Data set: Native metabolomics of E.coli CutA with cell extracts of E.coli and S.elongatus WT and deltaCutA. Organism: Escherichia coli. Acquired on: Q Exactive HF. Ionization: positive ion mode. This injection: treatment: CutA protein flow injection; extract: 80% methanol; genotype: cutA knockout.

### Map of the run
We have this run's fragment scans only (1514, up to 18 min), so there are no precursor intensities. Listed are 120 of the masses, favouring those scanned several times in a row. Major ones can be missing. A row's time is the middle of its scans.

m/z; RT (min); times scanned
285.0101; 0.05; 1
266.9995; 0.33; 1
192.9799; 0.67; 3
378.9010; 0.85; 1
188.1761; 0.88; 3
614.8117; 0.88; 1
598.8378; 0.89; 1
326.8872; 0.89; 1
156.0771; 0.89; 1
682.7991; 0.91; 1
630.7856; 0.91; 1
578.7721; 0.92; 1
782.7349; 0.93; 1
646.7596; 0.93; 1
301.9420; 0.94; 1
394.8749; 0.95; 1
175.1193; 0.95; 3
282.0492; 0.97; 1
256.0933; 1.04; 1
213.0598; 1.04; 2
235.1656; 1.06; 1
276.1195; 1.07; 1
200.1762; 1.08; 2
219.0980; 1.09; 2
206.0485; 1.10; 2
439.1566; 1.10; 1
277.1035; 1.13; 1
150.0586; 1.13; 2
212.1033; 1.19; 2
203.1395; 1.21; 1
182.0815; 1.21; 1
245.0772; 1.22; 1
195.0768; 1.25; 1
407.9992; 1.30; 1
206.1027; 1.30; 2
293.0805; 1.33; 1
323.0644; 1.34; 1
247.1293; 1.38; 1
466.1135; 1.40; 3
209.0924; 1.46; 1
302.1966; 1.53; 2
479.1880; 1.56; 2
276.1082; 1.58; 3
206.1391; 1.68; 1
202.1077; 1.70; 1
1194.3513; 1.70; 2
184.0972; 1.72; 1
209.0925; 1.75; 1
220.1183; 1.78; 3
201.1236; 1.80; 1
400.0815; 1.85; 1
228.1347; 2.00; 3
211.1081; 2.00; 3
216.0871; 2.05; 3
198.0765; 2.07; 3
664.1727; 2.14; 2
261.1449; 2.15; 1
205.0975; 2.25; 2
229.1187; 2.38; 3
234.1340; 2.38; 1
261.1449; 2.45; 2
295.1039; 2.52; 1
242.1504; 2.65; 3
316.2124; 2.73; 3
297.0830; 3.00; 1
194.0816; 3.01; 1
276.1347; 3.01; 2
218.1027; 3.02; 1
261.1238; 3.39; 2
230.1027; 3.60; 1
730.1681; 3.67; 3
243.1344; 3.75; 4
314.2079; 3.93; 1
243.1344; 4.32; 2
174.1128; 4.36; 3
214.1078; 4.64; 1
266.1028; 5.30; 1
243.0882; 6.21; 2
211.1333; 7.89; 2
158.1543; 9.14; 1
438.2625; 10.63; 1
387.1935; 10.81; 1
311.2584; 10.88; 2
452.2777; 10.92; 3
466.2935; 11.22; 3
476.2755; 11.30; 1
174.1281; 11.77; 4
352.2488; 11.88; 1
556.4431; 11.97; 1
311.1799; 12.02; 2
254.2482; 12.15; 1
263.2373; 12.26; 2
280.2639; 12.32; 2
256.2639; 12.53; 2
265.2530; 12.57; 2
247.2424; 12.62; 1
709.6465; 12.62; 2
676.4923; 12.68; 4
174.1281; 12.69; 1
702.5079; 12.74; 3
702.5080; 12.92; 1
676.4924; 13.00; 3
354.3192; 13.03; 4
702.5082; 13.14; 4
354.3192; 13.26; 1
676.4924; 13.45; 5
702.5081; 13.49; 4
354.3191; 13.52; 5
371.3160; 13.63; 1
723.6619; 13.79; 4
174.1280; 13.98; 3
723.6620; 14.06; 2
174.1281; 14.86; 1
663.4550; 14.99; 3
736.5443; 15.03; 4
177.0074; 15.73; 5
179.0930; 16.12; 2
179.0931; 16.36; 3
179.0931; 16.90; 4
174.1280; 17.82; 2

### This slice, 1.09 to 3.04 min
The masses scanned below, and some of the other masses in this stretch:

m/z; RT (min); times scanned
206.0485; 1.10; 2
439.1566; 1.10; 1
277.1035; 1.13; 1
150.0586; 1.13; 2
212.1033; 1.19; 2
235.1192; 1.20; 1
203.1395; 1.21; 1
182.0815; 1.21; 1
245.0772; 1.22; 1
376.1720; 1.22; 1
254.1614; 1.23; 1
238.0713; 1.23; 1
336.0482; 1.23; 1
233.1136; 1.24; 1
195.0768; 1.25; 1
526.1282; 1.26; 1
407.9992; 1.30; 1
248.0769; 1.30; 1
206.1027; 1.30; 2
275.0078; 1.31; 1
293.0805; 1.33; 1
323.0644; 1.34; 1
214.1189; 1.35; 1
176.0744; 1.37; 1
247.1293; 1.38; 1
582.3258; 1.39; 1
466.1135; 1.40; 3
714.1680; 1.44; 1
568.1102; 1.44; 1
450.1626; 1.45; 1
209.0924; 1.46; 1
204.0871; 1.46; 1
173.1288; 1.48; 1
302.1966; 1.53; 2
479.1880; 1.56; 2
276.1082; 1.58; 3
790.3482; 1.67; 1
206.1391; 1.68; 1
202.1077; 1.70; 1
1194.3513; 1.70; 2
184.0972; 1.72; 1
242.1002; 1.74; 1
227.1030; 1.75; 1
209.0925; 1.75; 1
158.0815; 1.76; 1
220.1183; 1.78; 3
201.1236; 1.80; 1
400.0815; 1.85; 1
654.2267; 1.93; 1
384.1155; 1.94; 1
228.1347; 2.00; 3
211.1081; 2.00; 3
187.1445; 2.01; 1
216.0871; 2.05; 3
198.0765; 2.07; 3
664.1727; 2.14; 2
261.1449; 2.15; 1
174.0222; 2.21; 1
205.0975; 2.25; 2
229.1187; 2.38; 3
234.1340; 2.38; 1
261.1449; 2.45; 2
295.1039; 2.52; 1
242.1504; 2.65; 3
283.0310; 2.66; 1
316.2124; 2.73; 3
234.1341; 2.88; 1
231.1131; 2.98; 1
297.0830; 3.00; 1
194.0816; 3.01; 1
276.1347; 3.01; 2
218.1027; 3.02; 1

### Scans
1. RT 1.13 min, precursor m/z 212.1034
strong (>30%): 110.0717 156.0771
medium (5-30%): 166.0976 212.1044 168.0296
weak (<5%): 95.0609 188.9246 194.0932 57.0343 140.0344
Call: Likely formula C9H13N3O3 ([M+H]+, ion C9H14N3O3+). (p = 0.97). Likely class: Carboxylic acids and derivatives.
Peaks: 212.1044 C9H14N3O3+ precursor; 166.0976 C8H12N3O+ (CH2O2 lost); 156.0771 C6H10N3O2+ (C3H4O lost); 110.0717 C5H8N3+; 95.0609 C5H7N2+

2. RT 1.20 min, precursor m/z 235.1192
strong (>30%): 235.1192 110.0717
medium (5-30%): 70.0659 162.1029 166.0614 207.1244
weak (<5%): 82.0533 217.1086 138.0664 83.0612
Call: [M+H]+ of Cyclo(his-pro) (C11H14N4O2); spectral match. O=C1NC(Cc2cnc[nH]2)C(=O)N2CCCC12.
Peaks: 235.1192 C11H15N4O2+ precursor; 217.1086 C11H13N4O+ (H2O lost); 207.1244 C10H15N4O+ (CO lost); 166.0614 C7H8N3O2+ (C4H7N lost); 162.1029 C9H12N3+ (C2H3NO2 lost); 138.0664 C6H8N3O+ (C5H7NO lost); 110.0717 C5H8N3+; 70.0659 C4H8N+

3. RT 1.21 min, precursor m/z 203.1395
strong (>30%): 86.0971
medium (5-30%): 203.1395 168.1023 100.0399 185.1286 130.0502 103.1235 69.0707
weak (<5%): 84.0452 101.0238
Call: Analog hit: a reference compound | NCCCCNC(=O)CCC(=O)O | [M+H]+ | delta +14.0157 | +CH2. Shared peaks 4, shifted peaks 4. That gives C9H18N2O3 ([M+H]+). The scaffold is a hypothesis.
Peaks: 203.1395 C9H19N2O3+ precursor; 168.1023 C9H14NO2+ (H2O + NH3 lost); 101.0238 C4H5O3+; 100.0399 C4H6NO2+; 86.0971 C5H12N+; 84.0452 C4H6NO+; 69.0707 C5H9+

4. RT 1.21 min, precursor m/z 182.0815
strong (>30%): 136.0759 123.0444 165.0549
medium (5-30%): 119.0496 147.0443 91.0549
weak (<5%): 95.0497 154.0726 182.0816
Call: C9H11NO3, seen as [M+H]+. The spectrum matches Tyrosine, NC(Cc1ccc(O)cc1)C(=O)O (MSI level 2). Belongs to Organic acids and derivatives > Carboxylic acids and derivatives.
Peaks: 182.0816 C9H12NO3+ precursor; 165.0549 C9H9O3+ (NH3 lost); 147.0443 C9H7O2+ (H2O + NH3 lost); 136.0759 C8H10NO+ (CH2O2 lost); 123.0444 C7H7O2+ (C2H5NO lost); 119.0496 C8H7O+ (CH5NO2 lost); 95.0497 C6H7O+ (C3H5NO2 lost); 91.0549 C7H7+ (C2H5NO3 lost)

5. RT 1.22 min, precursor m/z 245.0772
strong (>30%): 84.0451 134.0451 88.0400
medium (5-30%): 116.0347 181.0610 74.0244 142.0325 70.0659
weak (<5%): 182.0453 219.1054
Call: [M+H]+ of C9H12N2O6; a weak lead is PyroGlu-Asp, O=C(O)CC(NC(=O)C1CCC(=O)N1)C(=O)O or something close to it. (p = 0.66).
Peaks: 182.0453 C8H8NO4+ (CH5NO2 lost); 181.0610 C8H9N2O3+ (CH2O2 + H2O lost); 134.0451 C4H8NO4+; 116.0347 C4H6NO3+; 88.0400 C3H6NO2+; 84.0451 C4H6NO+; 74.0244 C2H4NO2+; 70.0659 C4H8N+

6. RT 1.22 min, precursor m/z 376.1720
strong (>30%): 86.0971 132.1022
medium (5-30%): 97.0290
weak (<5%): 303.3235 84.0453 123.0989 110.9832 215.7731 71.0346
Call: Formula candidates: C15H26N3O8+ 0.54. The first would be C15H25N3O8 as [M+H]+. Assuming C15H26N3O8+: assigned ions: 132.1022 C6H14NO2+, 97.0290 C5H5O2+, 86.0971 C5H12N+, 84.0453 C4H6NO+.

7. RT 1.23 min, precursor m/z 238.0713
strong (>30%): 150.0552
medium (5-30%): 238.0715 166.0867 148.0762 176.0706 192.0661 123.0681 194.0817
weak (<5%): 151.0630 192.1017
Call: Likely formula C11H11NO5 ([M+H]+, ion C11H12NO5+). (p = 0.86).
Peaks: 238.0715 C11H12NO5+ precursor; 194.0817 C10H12NO3+ (CO2 lost); 192.0661 C10H10NO3+ (CH2O2 lost); 176.0706 C10H10NO2+ (CH2O3 lost); 166.0867 C9H12NO2+ (C2O3 lost); 150.0552 C8H8NO2+ (C3H4O3 lost); 148.0762 C9H10NO+ (C2H2O4 lost)

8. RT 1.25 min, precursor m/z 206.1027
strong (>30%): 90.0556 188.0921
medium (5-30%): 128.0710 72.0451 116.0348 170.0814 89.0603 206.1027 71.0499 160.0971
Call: Likely formula C8H15NO5 ([M+H]+, ion C8H16NO5+). (p = 1.00). Likely class: Carboxylic acids and derivatives.
Peaks: 206.1027 C8H16NO5+ precursor; 188.0921 C8H14NO4+ (H2O lost); 170.0814 C8H12NO3+ (2 H2O lost); 160.0971 C7H14NO3+ (CH2O2 lost); 128.0710 C6H10NO2+ (C2H6O3 lost); 116.0348 C4H6NO3+ (C4H10O2 lost); 90.0556 C3H8NO2+; 89.0603 C4H9O2+; 72.0451 C3H6NO+; 71.0499 C4H7O+
Ranked candidates for C8H15NO5 [M+H]+: 3-[(2,3-dihydroxy-3-methylbutanoyl)amino]propanoic acid, CC(C)(O)C(O)C(=O)NCCC(=O)O: 0.12; 3-[(2,4-dihydroxy-3-methylbutanoyl)amino]propanoic acid, CC(CO)C(O)C(=O)NCCC(=O)O: 0.05; not listed: 0.83

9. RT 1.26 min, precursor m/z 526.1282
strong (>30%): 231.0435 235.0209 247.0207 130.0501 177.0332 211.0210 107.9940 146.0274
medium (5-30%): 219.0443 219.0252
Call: By mass alone: 130.0501 C5H8NO3+.

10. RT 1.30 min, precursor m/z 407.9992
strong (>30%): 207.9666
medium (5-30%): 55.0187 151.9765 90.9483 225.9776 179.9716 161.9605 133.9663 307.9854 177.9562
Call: Likely inorganic or metal-containing ion. (p = 0.80)

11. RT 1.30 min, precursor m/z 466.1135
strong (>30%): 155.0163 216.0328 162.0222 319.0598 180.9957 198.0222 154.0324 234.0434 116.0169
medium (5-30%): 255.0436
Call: Likely formula C16H23N3O11S ([M+H]+, ion C16H24N3O11S+). (p = 0.86). Likely class: Carboxylic acids and derivatives.
Peaks: 319.0598 C11H15N2O7S+; 234.0434 C8H12NO5S+; 216.0328 C8H10NO4S+; 198.0222 C8H8NO3S+; 180.9957 C8H5O3S+; 162.0222 C5H8NO3S+; 155.0163 C7H7O2S+; 154.0324 C7H8NOS+; 116.0169 C4H6NOS+

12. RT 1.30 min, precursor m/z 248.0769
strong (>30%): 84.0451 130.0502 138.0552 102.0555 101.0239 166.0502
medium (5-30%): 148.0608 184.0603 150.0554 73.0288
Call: Tentatively N(2)-Succinylglutamate, O=C(O)CCC(=O)NC(CCC(=O)O)C(=O)O (C9H13NO7, [M+H]+). (p = 0.64).
Peaks: 184.0603 C8H10NO4+ (CH2O2 + H2O lost); 166.0502 C8H8NO3+; 150.0554 C8H8NO2+; 148.0608 C5H10NO4+; 138.0552 C7H8NO2+; 130.0502 C5H8NO3+; 102.0555 C4H8NO2+; 101.0239 C4H5O3+; 84.0451 C4H6NO+; 73.0288 C3H5O2+
Ranked candidates for C9H13NO7 [M+H]+: N(2)-Succinylglutamate, O=C(O)CCC(=O)NC(CCC(=O)O)C(=O)O: 0.64; not listed: 0.36

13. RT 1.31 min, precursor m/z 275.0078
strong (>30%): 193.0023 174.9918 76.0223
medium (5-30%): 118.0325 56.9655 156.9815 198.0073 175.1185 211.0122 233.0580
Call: Likely metal adduct ion. A better scan would help confirm this. (p = 0.87)

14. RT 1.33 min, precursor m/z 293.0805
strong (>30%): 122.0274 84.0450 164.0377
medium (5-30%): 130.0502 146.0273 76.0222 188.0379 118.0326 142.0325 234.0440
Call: Likely formula C10H16N2O6S ([M+H]+, ion C10H17N2O6S+). (p = 0.99). Likely class: Carboxylic acids and derivatives.
Peaks: 234.0440 C8H12NO5S+ (C2H5NO lost); 188.0379 C7H10NO3S+; 164.0377 C5H10NO3S+; 146.0273 C5H8NO2S+; 142.0325 C6H8NOS+; 130.0502 C5H8NO3+; 122.0274 C3H8NO2S+; 118.0326 C4H8NOS+; 84.0450 C4H6NO+; 76.0222 C2H6NS+
Ranked candidates for C10H16N2O6S [M+H]+: CC(=O)N(C(=O)CCC(N)C(=O)O)C(CS)C(=O)O: 0.21; CC(=O)SCC(NC(=O)CCC(N)C(=O)O)C(=O)O: 0.04; CC(=O)NC(CSC(=O)CCC(N)C(=O)O)C(=O)O (in silico): 0.03; CC(=O)NC(CCC(=O)NC(CS)C(=O)O)C(=O)O (in silico): 0.03; not listed: 0.69

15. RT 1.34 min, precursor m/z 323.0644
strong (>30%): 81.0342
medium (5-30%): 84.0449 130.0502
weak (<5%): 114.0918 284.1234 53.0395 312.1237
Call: Likely formula C10H15N2O8P ([M+H]+, ion C10H16N2O8P+). (p = 0.95). Likely class: Pyrimidine nucleotides.
Peaks: 130.0502 C5H8NO3+; 114.0918 C6H12NO+; 84.0449 C4H6NO+; 81.0342 C5H5O+
Ranked candidates for C10H15N2O8P [M+H]+: Thymidine 5'-monophosphate, Cc1cn(C2CC(O)C(COP(=O)(O)O)O2)c(=O)nc1O: 0.16; not listed: 0.84

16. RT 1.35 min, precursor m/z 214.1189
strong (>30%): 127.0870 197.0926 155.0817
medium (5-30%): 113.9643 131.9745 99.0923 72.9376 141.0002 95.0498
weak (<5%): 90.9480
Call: Likely formula C9H15N3O3 ([M+H]+, ion C9H16N3O3+). (p = 0.90). Likely class: Carboxylic acids and derivatives.
Peaks: 197.0926 C9H13N2O3+ (NH3 lost); 155.0817 C7H11N2O2+ (C2H5NO lost); 127.0870 C6H11N2O+ (C3H5NO2 lost); 99.0923 C5H11N2+; 95.0498 C6H7O+
Ranked candidates for C9H15N3O3 [M+H]+: 2-[(2S,5S)-3,6-dioxo-5-propan-2-ylpiperazin-2-yl]acetamide, CC(C)C1NC(=O)C(CC(N)=O)NC1=O (in silico): 0.21; not listed: 0.79

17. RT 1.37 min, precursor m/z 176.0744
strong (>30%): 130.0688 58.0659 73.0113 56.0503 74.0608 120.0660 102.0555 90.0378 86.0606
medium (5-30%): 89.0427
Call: Likely formula C7H13NO2S ([M+H]+, ion C7H14NO2S+). (p = 0.75). Likely class: Carboxylic acids and derivatives.
Peaks: 130.0688 C6H12NS+ (CH2O2 lost); 102.0555 C4H8NO2+ (C3H6S lost); 90.0378 C3H8NS+ (C4H6O2 lost); 89.0427 C4H9S+ (C3H5NO2 lost); 86.0606 C4H8NO+ (C3H6OS lost); 74.0608 C3H8NO+; 73.0113 C3H5S+; 58.0659 C3H8N+; 56.0503 C3H6N+
Ranked candidates for C7H13NO2S [M+H]+: 2,2-dimethyl-1,3-thiazinane-4-carboxylic acid, CC1(C)NC(C(=O)O)CCS1: 0.46; 2-ethyl-1,3-thiazinane-4-carboxylic acid, CCC1NC(C(=O)O)CCS1: 0.11; not listed: 0.43

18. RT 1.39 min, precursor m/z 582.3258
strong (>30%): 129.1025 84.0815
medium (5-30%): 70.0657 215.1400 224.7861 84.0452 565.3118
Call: Likely formula C26H43N7O8 ([M+H]+, ion C26H44N7O8+). (p = 0.93). Likely class: Polypeptides.
Peaks: 215.1400 C10H19N2O3+; 129.1025 C6H13N2O+; 84.0815 C5H10N+; 84.0452 C4H6NO+; 70.0657 C4H8N+
Ranked candidates for C26H43N7O8 [M+H]+: CC(C)C(NC(=O)C1CCCN1C(=O)C(CCCCN)NC(=O)C(CCC(N)=O)NC(=O)C1CCC(=O)N1)C(=O)O (in silico): 0.21; not listed: 0.79

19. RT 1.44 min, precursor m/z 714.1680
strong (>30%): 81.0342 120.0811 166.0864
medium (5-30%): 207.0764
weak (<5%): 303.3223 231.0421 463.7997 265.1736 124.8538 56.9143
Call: By mass alone: 120.0811 C8H10N+, 81.0342 C5H5O+. Commonly read as 120.0811 (phenylalanine immonium), though other structures fit.

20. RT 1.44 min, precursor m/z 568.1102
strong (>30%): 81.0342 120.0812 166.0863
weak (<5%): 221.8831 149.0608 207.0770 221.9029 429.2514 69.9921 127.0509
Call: By mass alone: 120.0812 C8H10N+, 81.0342 C5H5O+. Commonly read as 120.0812 (phenylalanine immonium), though other structures fit.

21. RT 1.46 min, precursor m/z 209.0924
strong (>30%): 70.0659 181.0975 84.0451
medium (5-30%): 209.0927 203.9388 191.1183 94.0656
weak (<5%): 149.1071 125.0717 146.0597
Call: Composition C10H13N2O3+; not identified further. (p = 1.00). Likely class: Carboxylic acids and derivatives.
Peaks: 209.0927 C10H13N2O3+ precursor; 181.0975 C9H13N2O2+ (CO lost); 125.0717 C6H9N2O+ (C4H4O2 lost); 94.0656 C6H8N+; 84.0451 C4H6NO+; 70.0659 C4H8N+
Ranked candidates: 1,7-diazatricyclo[7.3.0.03,7]dodecane-2,6,8-trione, O=C1C2CCC(=O)N2C(=O)C2CCCN12 as [M+H]+: 0.21; Cyclo(Pro-Glu), O=C(O)CCC1NC(=O)C2CCCN2C1=O as [M+H-H2O]+: 0.10; PyroGlu-Pro, O=C1CCC(C(=O)N2CCCC2C(=O)O)N1 as [M+H-H2O]+: 0.06; not listed: 0.63

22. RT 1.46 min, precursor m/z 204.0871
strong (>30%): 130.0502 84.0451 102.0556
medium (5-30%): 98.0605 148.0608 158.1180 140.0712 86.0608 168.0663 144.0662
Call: Composition C8H14NO5+; not identified further. (p = 1.00). Likely class: Carboxylic acids and derivatives.
Peaks: 168.0663 C8H10NO3+ (2 H2O lost); 148.0608 C5H10NO4+ (C3H4O lost); 144.0662 C6H10NO3+ (C2H4O2 lost); 140.0712 C7H10NO2+ (CH2O2 + H2O lost); 130.0502 C5H8NO3+ (C3H6O2 lost); 102.0556 C4H8NO2+; 98.0605 C5H8NO+; 86.0608 C4H8NO+; 84.0451 C4H6NO+

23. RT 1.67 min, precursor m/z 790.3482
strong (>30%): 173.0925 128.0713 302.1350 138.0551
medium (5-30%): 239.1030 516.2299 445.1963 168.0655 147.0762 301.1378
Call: [M+H]+ of C32H51N7O16; a weak lead is CC(=O)NC1C2OCC(O2)C(O)C1OC(C)C(=O)NC(C)C(=O)NC(CCC(=O)NC(CCCC(N)C(=O)O)C(=O)NC(C)C(=O)NC(C)C(=O)O)C(=O)O or something close to it. (p = 0.51). Likely class: Carboxylic acids and derivatives.
Peaks: 516.2299 C20H38NO14+; 302.1350 C12H20N3O6+; 239.1030 C11H15N2O4+; 173.0925 C7H13N2O3+; 168.0655 C8H10NO3+; 147.0762 C5H11N2O3+; 138.0551 C7H8NO2+; 128.0713 C6H10NO2+
Ranked candidates: CC(=O)NC1C2OCC(O2)C(O)C1OC(C)C(=O)NC(C)C(=O)NC(CCC(=O)NC(CCCC(N)C(=O)O)C(=O)NC(C)C(=O)NC(C)C(=O)O)C(=O)O as [M+H]+: 0.12; CC(=O)NC1C(O)OC(CO)C(O)C1OC(C)C(=O)NC(C)C(=O)NC(CCC(=O)NC(CCCC(N)C(=O)O)C(=O)NC(C)C(=O)NC(C)C(=O)O)C(=O)O as [M+H-H2O]+: 0.04; not listed: 0.84

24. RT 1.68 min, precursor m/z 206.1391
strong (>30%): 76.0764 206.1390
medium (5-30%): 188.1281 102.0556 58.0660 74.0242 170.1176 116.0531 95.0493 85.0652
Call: Level 2: Dexpanthenol | C9H19NO4 | [M+H]+ | CC(C)(CO)C(O)C(=O)NCCCO.
Peaks: 206.1390 C9H20NO4+ precursor; 188.1281 C9H18NO3+ (H2O lost); 170.1176 C9H16NO2+ (2 H2O lost); 102.0556 C4H8NO2+ from *C(=O)NCCCO; 95.0493 C6H7O+; 85.0652 C5H9O+; 76.0764 C3H10NO+; 74.0242 C2H4NO2+; 58.0660 C3H8N+

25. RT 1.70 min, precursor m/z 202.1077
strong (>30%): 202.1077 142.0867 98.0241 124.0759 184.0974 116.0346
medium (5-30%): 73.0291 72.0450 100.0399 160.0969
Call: Composition C9H16NO4+; not identified further. (p = 1.00). Likely class: Organooxygen compounds.
Peaks: 202.1077 C9H16NO4+ precursor; 184.0974 C9H14NO3+ (H2O lost); 160.0969 C7H14NO3+ (C2H2O lost); 142.0867 C7H12NO2+ (C2H4O2 lost); 124.0759 C7H10NO+ (C2H6O3 lost); 116.0346 C4H6NO3+ (C5H10O lost); 100.0399 C4H6NO2+; 98.0241 C4H4NO2+; 73.0291 C3H5O2+; 72.0450 C3H6NO+

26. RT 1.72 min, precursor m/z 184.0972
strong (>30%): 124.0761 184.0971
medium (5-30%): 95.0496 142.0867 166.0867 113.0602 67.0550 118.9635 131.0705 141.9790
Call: Composition C9H14NO3+; not identified further. (p = 1.00).
Peaks: 184.0971 C9H14NO3+ precursor; 166.0867 C9H12NO2+ (H2O lost); 142.0867 C7H12NO2+ (C2H2O lost); 131.0705 C6H11O3+ (C3H3N lost); 124.0761 C7H10NO+ (C2H4O2 lost); 113.0602 C6H9O2+ (C3H5NO lost); 95.0496 C6H7O+ (C3H7NO2 lost); 67.0550 C5H7+

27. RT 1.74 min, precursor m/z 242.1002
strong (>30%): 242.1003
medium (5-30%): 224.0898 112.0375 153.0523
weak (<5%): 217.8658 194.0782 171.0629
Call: [M+Na]+ of pantothenic acid (C9H17NO5); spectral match. C(C)(C)(CO)C(O)C(=O)NCCC(=O)O. Class: Organic oxygen compounds / Organooxygen compounds.
Peaks: 242.1003 C9H17NNaO5+ precursor; 224.0898 C9H15NNaO4+ (H2O lost); 171.0629 C6H12NaO4+ (C3H5NO lost); 153.0523 C6H10NaO3+ (C3H7NO2 lost); 112.0375 C3H7NNaO2+

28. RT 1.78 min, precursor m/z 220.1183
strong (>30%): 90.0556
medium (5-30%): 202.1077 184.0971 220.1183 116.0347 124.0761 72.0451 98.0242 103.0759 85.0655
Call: Comes out with scan 27, and together they fit one molecule, C9H17NO5, as [M+Na]+ there and [M+H]+ here. [M+H]+, C9H17NO5, CC(C)(CO)C(O)C(=O)NCCC(=O)O, pantothenic acid [level 2]. Compound class: Organic oxygen compounds > Organooxygen compounds.
Peaks: 220.1183 C9H18NO5+ precursor; 202.1077 C9H16NO4+ (H2O lost); 184.0971 C9H14NO3+ (2 H2O lost); 124.0761 C7H10NO+; 116.0347 C4H6NO3+ from *C(=O)NCCC(=O)O; 103.0759 C5H11O2+ from *C(O)C(C)(C)CO; 98.0242 C4H4NO2+; 90.0556 C3H8NO2+; 85.0655 C5H9O+; 72.0451 C3H6NO+

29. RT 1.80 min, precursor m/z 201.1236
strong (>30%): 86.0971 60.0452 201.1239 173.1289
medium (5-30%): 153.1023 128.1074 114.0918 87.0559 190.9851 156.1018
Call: Likely formula C9H16N2O3 ([M+H]+, ion C9H17N2O3+). (p = 0.90). Likely class: Carboxylic acids and derivatives.
Peaks: 201.1239 C9H17N2O3+ precursor; 173.1289 C8H17N2O2+ (CO lost); 156.1018 C8H14NO2+ (CH3NO lost); 153.1023 C8H13N2O+ (CH4O2 lost); 128.1074 C7H14NO+ (C2H3NO2 lost); 114.0918 C6H12NO+ (C3H5NO2 lost); 87.0559 C3H7N2O+; 86.0971 C5H12N+; 60.0452 C2H6NO+

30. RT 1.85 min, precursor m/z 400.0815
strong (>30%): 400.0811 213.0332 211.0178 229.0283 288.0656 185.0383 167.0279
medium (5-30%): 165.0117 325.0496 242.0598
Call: Best formula C15H17N3O8S as [M+H]+; not identified further.
Peaks: 400.0811 C15H18N3O8S+ precursor; 325.0496 C13H13N2O6S+ (C2H5NO2 lost); 288.0656 C10H14N3O5S+; 242.0598 C9H12N3O3S+; 229.0283 C8H9N2O4S+; 213.0332 C8H9N2O3S+; 211.0178 C8H7N2O3S+; 167.0279 C7H7N2OS+; 165.0117 C7H5N2OS+

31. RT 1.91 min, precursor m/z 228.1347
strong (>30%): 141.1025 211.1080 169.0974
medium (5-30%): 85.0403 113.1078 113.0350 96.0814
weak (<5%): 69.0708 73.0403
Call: Likely formula C10H17N3O3 ([M+H]+, ion C10H18N3O3+). (p = 0.90). Likely class: Carboxylic acids and derivatives.
Peaks: 211.1080 C10H15N2O3+ (NH3 lost); 169.0974 C8H13N2O2+ (C2H5NO lost); 141.1025 C7H13N2O+ (C3H5NO2 lost); 113.1078 C6H13N2+; 113.0350 C4H5N2O2+; 96.0814 C6H10N+; 85.0403 C3H5N2O+
Ranked candidates for C10H17N3O3 [M+H]+: Cordycedipeptide A, CCC(C)C1NC(=O)C(CC(N)=O)NC1=O: 0.39; CC(C)CC1NC(=O)C(CC(N)=O)NC1=O: 0.20; not listed: 0.41

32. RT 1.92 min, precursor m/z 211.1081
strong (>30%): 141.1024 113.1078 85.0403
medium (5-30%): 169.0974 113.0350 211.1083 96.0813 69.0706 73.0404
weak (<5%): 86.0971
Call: Elutes with scan 31, and the two masses fit one molecule, C10H17N3O3, as [M+H]+ there and [M+H-NH3]+ here. That would make the ion C10H15N2O3+.
Peaks: 211.1083 C10H15N2O3+ precursor; 169.0974 C8H13N2O2+ (C2H2O lost); 141.1024 C7H13N2O+ (C3H2O2 lost); 113.1078 C6H13N2+ (C4H2O3 lost); 113.0350 C4H5N2O2+ (C6H10O lost); 96.0813 C6H10N+; 86.0971 C5H12N+; 85.0403 C3H5N2O+; 73.0404 C2H5N2O+; 69.0706 C5H9+

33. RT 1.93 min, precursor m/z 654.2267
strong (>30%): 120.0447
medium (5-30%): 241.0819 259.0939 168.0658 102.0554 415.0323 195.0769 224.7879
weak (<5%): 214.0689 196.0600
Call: Likely formula C27H35N5O14 ([M+H]+, ion C27H36N5O14+). (p = 0.92). Likely class: Carboxylic acids and derivatives.
Peaks: 259.0939 C10H15N2O6+; 241.0819 C10H13N2O5+; 195.0769 C9H11N2O3+; 168.0658 C8H10NO3+; 120.0447 C7H6NO+; 102.0554 C4H8NO2+
Ranked candidates for C27H35N5O14 [M+H]+: Nc1ccc(C(=O)NC(CCC(=O)NC(CCC(=O)NC(CCC(=O)NC(CCC(=O)O)C(=O)O)C(=O)O)C(=O)O)C(=O)O)cc1 (in silico): 0.22; not listed: 0.78

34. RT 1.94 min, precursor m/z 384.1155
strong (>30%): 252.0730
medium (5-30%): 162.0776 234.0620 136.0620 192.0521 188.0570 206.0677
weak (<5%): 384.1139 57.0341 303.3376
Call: [M+H]+ of S-N6-succinyladenosine (C14H17N5O8); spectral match. O=C(O)CC(Nc1ncnc2c1ncn2C1OC(CO)C(O)C1O)C(=O)O. Belongs to Nucleosides, nucleotides, and analogues / Purine nucleosides.
Peaks: 384.1139 C14H18N5O8+ precursor; 252.0730 C9H10N5O4+ from *n1cnc2c(NC(CC(=O)O)C(=O)O)ncnc21; 206.0677 C8H8N5O2+; 192.0521 C7H6N5O2+; 188.0570 C8H6N5O+; 136.0620 C5H6N5+ protonated adenine; 57.0341 C3H5O+

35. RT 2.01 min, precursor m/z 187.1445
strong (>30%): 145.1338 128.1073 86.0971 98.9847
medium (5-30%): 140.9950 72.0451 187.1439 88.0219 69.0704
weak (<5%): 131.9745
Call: [M+H]+ of C9H18N2O2. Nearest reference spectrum N-(5-acetamidopentyl)acetamide, CC(=O)NCCCCCNC(C)=O; the fit is partial, so an isomer is as likely.
Peaks: 187.1439 C9H19N2O2+ precursor; 145.1338 C7H17N2O+ (C2H2O lost); 128.1073 C7H14NO+ (C2H5NO lost); 86.0971 C5H12N+; 72.0451 C3H6NO+; 69.0704 C5H9+

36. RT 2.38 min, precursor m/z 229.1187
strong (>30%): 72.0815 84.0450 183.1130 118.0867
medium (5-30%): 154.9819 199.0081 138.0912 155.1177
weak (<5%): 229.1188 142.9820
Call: Composition C10H17N2O4+; not identified further. (p = 1.00).
Peaks: 229.1188 C10H17N2O4+ precursor; 183.1130 C9H15N2O2+ (CH2O2 lost); 155.1177 C8H15N2O+ (C2H2O3 lost); 138.0912 C8H12NO+ (C2H5NO3 lost); 118.0867 C5H12NO2+; 84.0450 C4H6NO+; 72.0815 C4H10N+
Ranked candidates for C10H16N2O4 [M+H]+: Pyroglutamylvaline, CC(C)C(NC(=O)C1CCC(=O)N1)C(=O)O: 0.29; 3-(3,6-dioxo-5-propan-2-ylpiperazin-2-yl)propanoic acid, CC(C)C1NC(=O)C(CCC(=O)O)NC1=O: 0.07; not listed: 0.64

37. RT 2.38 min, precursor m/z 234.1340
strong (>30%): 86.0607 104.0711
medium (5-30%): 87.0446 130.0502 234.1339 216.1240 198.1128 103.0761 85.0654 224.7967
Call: [M+H]+ of Hopantenic acid (C10H19NO5); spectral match. CC(C)(CO)C(O)C(=O)NCCCC(=O)O. Class: Organic acids and derivatives / Carboxylic acids and derivatives.
Peaks: 234.1339 C10H20NO5+ precursor; 216.1240 C10H18NO4+ (H2O lost); 198.1128 C10H16NO3+ (2 H2O lost); 130.0502 C5H8NO3+ from *C(=O)NCCCC(=O)O; 104.0711 C4H10NO2+ from *NCCCC(=O)O; 103.0761 C5H11O2+ from *C(O)C(C)(C)CO; 87.0446 C4H7O2+ from *CCCC(=O)O; 86.0607 C4H8NO+; 85.0654 C5H9O+

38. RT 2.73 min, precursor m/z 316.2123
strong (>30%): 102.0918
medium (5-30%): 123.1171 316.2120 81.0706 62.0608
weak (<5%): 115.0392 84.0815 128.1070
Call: Likely formula C16H29NO5 ([M+H]+, ion C16H30NO5+). (p = 0.91). Likely class: Fatty Acyls.
Peaks: 316.2120 C16H30NO5+ precursor; 123.1171 C9H15+; 102.0918 C5H12NO+; 81.0706 C6H9+; 62.0608 C2H8NO+
Ranked candidates for C16H29NO5 [M+H]+: COC(=O)CCC(=O)OCCN1C(C)(C)CC(O)CC1(C)C: 0.11; CC1(C)CC(OC(=O)CCCC(=O)O)CC(C)(C)N1CCO (in silico): 0.03; COC(=O)CCC(=O)OC1CC(C)(C)N(CCO)C(C)(C)C1 (in silico): 0.03; not listed: 0.83

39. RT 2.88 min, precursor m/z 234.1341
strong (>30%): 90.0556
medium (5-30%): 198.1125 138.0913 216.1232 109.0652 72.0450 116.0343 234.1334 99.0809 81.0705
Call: Likely formula C10H19NO5 ([M+H]+, ion C10H20NO5+). (p = 0.99).
Peaks: 234.1334 C10H20NO5+ precursor; 216.1232 C10H18NO4+ (H2O lost); 198.1125 C10H16NO3+ (2 H2O lost); 138.0913 C8H12NO+; 116.0343 C4H6NO3+; 109.0652 C7H9O+; 99.0809 C6H11O+; 90.0556 C3H8NO2+; 81.0705 C6H9+; 72.0450 C3H6NO+
Ranked candidates for C10H19NO5 [M+H]+: CC(O)C(C)(C)C(O)C(=O)NCCC(=O)O: 0.20; CCC(C)(CO)C(O)C(=O)NCCC(=O)O (in silico): 0.10; CC(C)(CCO)C(O)C(=O)NCCC(=O)O: 0.03; not listed: 0.67

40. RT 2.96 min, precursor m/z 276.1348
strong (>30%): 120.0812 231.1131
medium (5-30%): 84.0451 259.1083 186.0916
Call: Composition C14H18N3O3+; not identified further. (p = 1.00). Likely class: Carboxylic acids and derivatives.
Peaks: 259.1083 C14H15N2O3+ (NH3 lost); 231.1131 C13H15N2O2+ (CH3NO lost); 186.0916 C12H12NO+ (C2H6N2O2 lost); 120.0812 C8H10N+; 84.0451 C4H6NO+

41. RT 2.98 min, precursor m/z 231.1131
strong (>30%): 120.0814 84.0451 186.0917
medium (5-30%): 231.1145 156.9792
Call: Composition C13H15N2O2+; not identified further. (p = 0.99). Likely class: Carboxylic acids and derivatives.
Peaks: 231.1145 C13H15N2O2+ precursor; 186.0917 C12H12NO+ (CH3NO lost); 120.0814 C8H10N+; 84.0451 C4H6NO+

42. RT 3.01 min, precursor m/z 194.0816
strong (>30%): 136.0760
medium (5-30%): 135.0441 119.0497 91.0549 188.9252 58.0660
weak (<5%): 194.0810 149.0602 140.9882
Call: Composition C10H12NO3+; not identified further. (p = 1.00).
Peaks: 194.0810 C10H12NO3+ precursor; 136.0760 C8H10NO+ (C2H2O2 lost); 135.0441 C8H7O2+ (C2H5NO lost); 119.0497 C8H7O+ (C2H5NO2 lost); 91.0549 C7H7+; 58.0660 C3H8N+
Ranked candidates for C10H11NO3 [M+H]+: O=C(CO)NC=Cc1ccc(O)cc1 (in silico): 0.13; not listed: 0.87

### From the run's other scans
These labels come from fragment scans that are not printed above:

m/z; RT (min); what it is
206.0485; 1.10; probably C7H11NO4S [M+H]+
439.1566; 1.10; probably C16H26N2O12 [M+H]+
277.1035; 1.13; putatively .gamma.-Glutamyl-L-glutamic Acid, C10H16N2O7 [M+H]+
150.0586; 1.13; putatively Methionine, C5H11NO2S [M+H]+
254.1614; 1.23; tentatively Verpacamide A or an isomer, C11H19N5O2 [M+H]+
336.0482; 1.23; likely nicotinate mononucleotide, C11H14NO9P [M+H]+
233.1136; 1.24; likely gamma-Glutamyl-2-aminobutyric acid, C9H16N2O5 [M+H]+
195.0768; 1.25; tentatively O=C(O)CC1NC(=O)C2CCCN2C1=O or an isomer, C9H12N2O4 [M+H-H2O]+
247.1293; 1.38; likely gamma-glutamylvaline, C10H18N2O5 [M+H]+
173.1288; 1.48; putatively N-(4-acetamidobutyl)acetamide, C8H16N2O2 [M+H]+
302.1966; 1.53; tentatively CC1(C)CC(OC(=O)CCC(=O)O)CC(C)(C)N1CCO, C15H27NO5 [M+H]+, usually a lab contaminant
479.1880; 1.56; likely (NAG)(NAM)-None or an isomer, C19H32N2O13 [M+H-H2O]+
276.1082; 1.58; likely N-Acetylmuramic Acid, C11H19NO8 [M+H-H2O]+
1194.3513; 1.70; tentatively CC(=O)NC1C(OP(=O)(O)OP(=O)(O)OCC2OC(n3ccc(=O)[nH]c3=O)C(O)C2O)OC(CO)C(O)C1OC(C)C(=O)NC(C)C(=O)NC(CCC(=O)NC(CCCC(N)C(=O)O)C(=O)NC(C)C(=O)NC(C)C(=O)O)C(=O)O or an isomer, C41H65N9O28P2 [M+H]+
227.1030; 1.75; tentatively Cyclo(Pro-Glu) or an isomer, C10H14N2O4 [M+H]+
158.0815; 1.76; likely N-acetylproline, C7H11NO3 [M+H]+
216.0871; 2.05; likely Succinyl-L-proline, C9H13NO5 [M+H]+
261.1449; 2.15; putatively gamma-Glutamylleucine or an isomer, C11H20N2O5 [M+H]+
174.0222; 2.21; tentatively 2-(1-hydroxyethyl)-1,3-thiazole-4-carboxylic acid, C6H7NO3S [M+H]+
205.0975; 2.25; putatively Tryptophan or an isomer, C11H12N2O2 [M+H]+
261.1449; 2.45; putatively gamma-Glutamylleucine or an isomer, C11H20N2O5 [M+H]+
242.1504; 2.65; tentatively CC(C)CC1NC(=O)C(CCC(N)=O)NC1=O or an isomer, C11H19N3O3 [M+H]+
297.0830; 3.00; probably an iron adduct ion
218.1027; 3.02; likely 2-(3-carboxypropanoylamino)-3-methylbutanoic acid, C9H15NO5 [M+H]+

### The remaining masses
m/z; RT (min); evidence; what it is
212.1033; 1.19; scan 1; probably C9H13N3O3 [M+H]+
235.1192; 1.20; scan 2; putatively Cyclo(his-pro), C11H14N4O2 [M+H]+
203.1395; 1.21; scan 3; probably C9H18N2O3 [M+H]+
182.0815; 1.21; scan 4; putatively Tyrosine, C9H11NO3 [M+H]+
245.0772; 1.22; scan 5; tentatively PyroGlu-Asp or an isomer, C9H12N2O6 [M+H]+
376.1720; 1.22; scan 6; unassigned
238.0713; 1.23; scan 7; probably C11H11NO5 [M+H]+
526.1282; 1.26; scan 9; unassigned
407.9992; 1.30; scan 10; probably an inorganic or metal-containing ion
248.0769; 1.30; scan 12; tentatively N(2)-Succinylglutamate, C9H13NO7 [M+H]+
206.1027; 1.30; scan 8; probably C8H15NO5 [M+H]+
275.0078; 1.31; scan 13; probably a metal adduct ion
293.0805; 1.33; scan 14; probably C10H16N2O6S [M+H]+
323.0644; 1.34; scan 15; probably C10H15N2O8P [M+H]+
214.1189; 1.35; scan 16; probably C9H15N3O3 [M+H]+
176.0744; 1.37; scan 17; probably C7H13NO2S [M+H]+
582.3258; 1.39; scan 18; probably C26H43N7O8 [M+H]+
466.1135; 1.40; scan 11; probably C16H23N3O11S [M+H]+
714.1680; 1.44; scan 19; unassigned
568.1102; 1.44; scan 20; unassigned
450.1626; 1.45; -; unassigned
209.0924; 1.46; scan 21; C10H13N2O3+
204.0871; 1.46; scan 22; C8H14NO5+
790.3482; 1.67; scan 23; tentatively CC(=O)NC1C2OCC(O2)C(O)C1OC(C)C(=O)NC(C)C(=O)NC(CCC(=O)NC(CCCC(N)C(=O)O)C(=O)NC(C)C(=O)NC(C)C(=O)O)C(=O)O or an isomer, C32H51N7O16 [M+H]+
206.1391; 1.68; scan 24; putatively Dexpanthenol, C9H19NO4 [M+H]+
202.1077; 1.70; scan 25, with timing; probably [M+H-H2O]+ of the molecule that gives 220.1183 (putatively pantothenic acid)
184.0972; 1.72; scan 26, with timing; probably [M+H-2H2O]+ of the molecule that gives 220.1183 (putatively pantothenic acid)
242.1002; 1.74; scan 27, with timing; probably [M+Na]+ of the molecule that gives 220.1183 (putatively pantothenic acid)
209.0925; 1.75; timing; probably [M+H-H2O]+ of the molecule that gives 227.1030 (tentatively Cyclo(Pro-Glu) or an isomer)
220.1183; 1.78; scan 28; putatively pantothenic acid, C9H17NO5 [M+H]+
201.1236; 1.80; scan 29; probably C9H16N2O3 [M+H]+
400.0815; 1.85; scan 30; probably C15H17N3O8S [M+H]+
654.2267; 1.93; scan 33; probably C27H35N5O14 [M+H]+
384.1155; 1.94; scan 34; putatively S-N6-succinyladenosine, C14H17N5O8 [M+H]+
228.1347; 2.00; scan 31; probably C10H17N3O3 [M+H]+
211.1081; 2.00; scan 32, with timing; probably [M+H-NH3]+ of the molecule that gives 228.1347 (C10H17N3O3)
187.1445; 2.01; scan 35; tentatively N-(5-acetamidopentyl)acetamide or an isomer, C9H18N2O2 [M+H]+
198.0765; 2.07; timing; probably [M+H-H2O]+ of the molecule that gives 216.0871 (likely Succinyl-L-proline)
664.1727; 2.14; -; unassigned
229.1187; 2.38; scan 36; C10H17N2O4+
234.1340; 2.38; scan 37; putatively Hopantenic acid, C10H19NO5 [M+H]+
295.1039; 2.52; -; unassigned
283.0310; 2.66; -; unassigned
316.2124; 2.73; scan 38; probably C16H29NO5 [M+H]+
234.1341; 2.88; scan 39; probably C10H19NO5 [M+H]+
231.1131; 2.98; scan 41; C13H15N2O2+
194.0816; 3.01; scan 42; C10H12NO3+
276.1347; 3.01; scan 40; C14H18N3O3+

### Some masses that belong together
- At 1.75 min, 2 masses probably come from one molecule, tentatively Cyclo(Pro-Glu) or an isomer (C10H14N2O4): 227.1030 [M+H]+ and 209.0925 [M+H-H2O]+.
- At 1.78 min, 4 masses probably come from one molecule, putatively pantothenic acid (C9H17NO5): 220.1183 [M+H]+, 242.1002 [M+Na]+, 202.1077 [M+H-H2O]+ and 184.0972 [M+H-2H2O]+.
- At 2.00 min, 2 masses probably come from one molecule, C10H17N3O3: 228.1347 [M+H]+ and 211.1081 [M+H-NH3]+.
- At 2.05 min, 2 masses probably come from one molecule, likely Succinyl-L-proline (C9H13NO5): 216.0871 [M+H]+ and 198.0765 [M+H-H2O]+.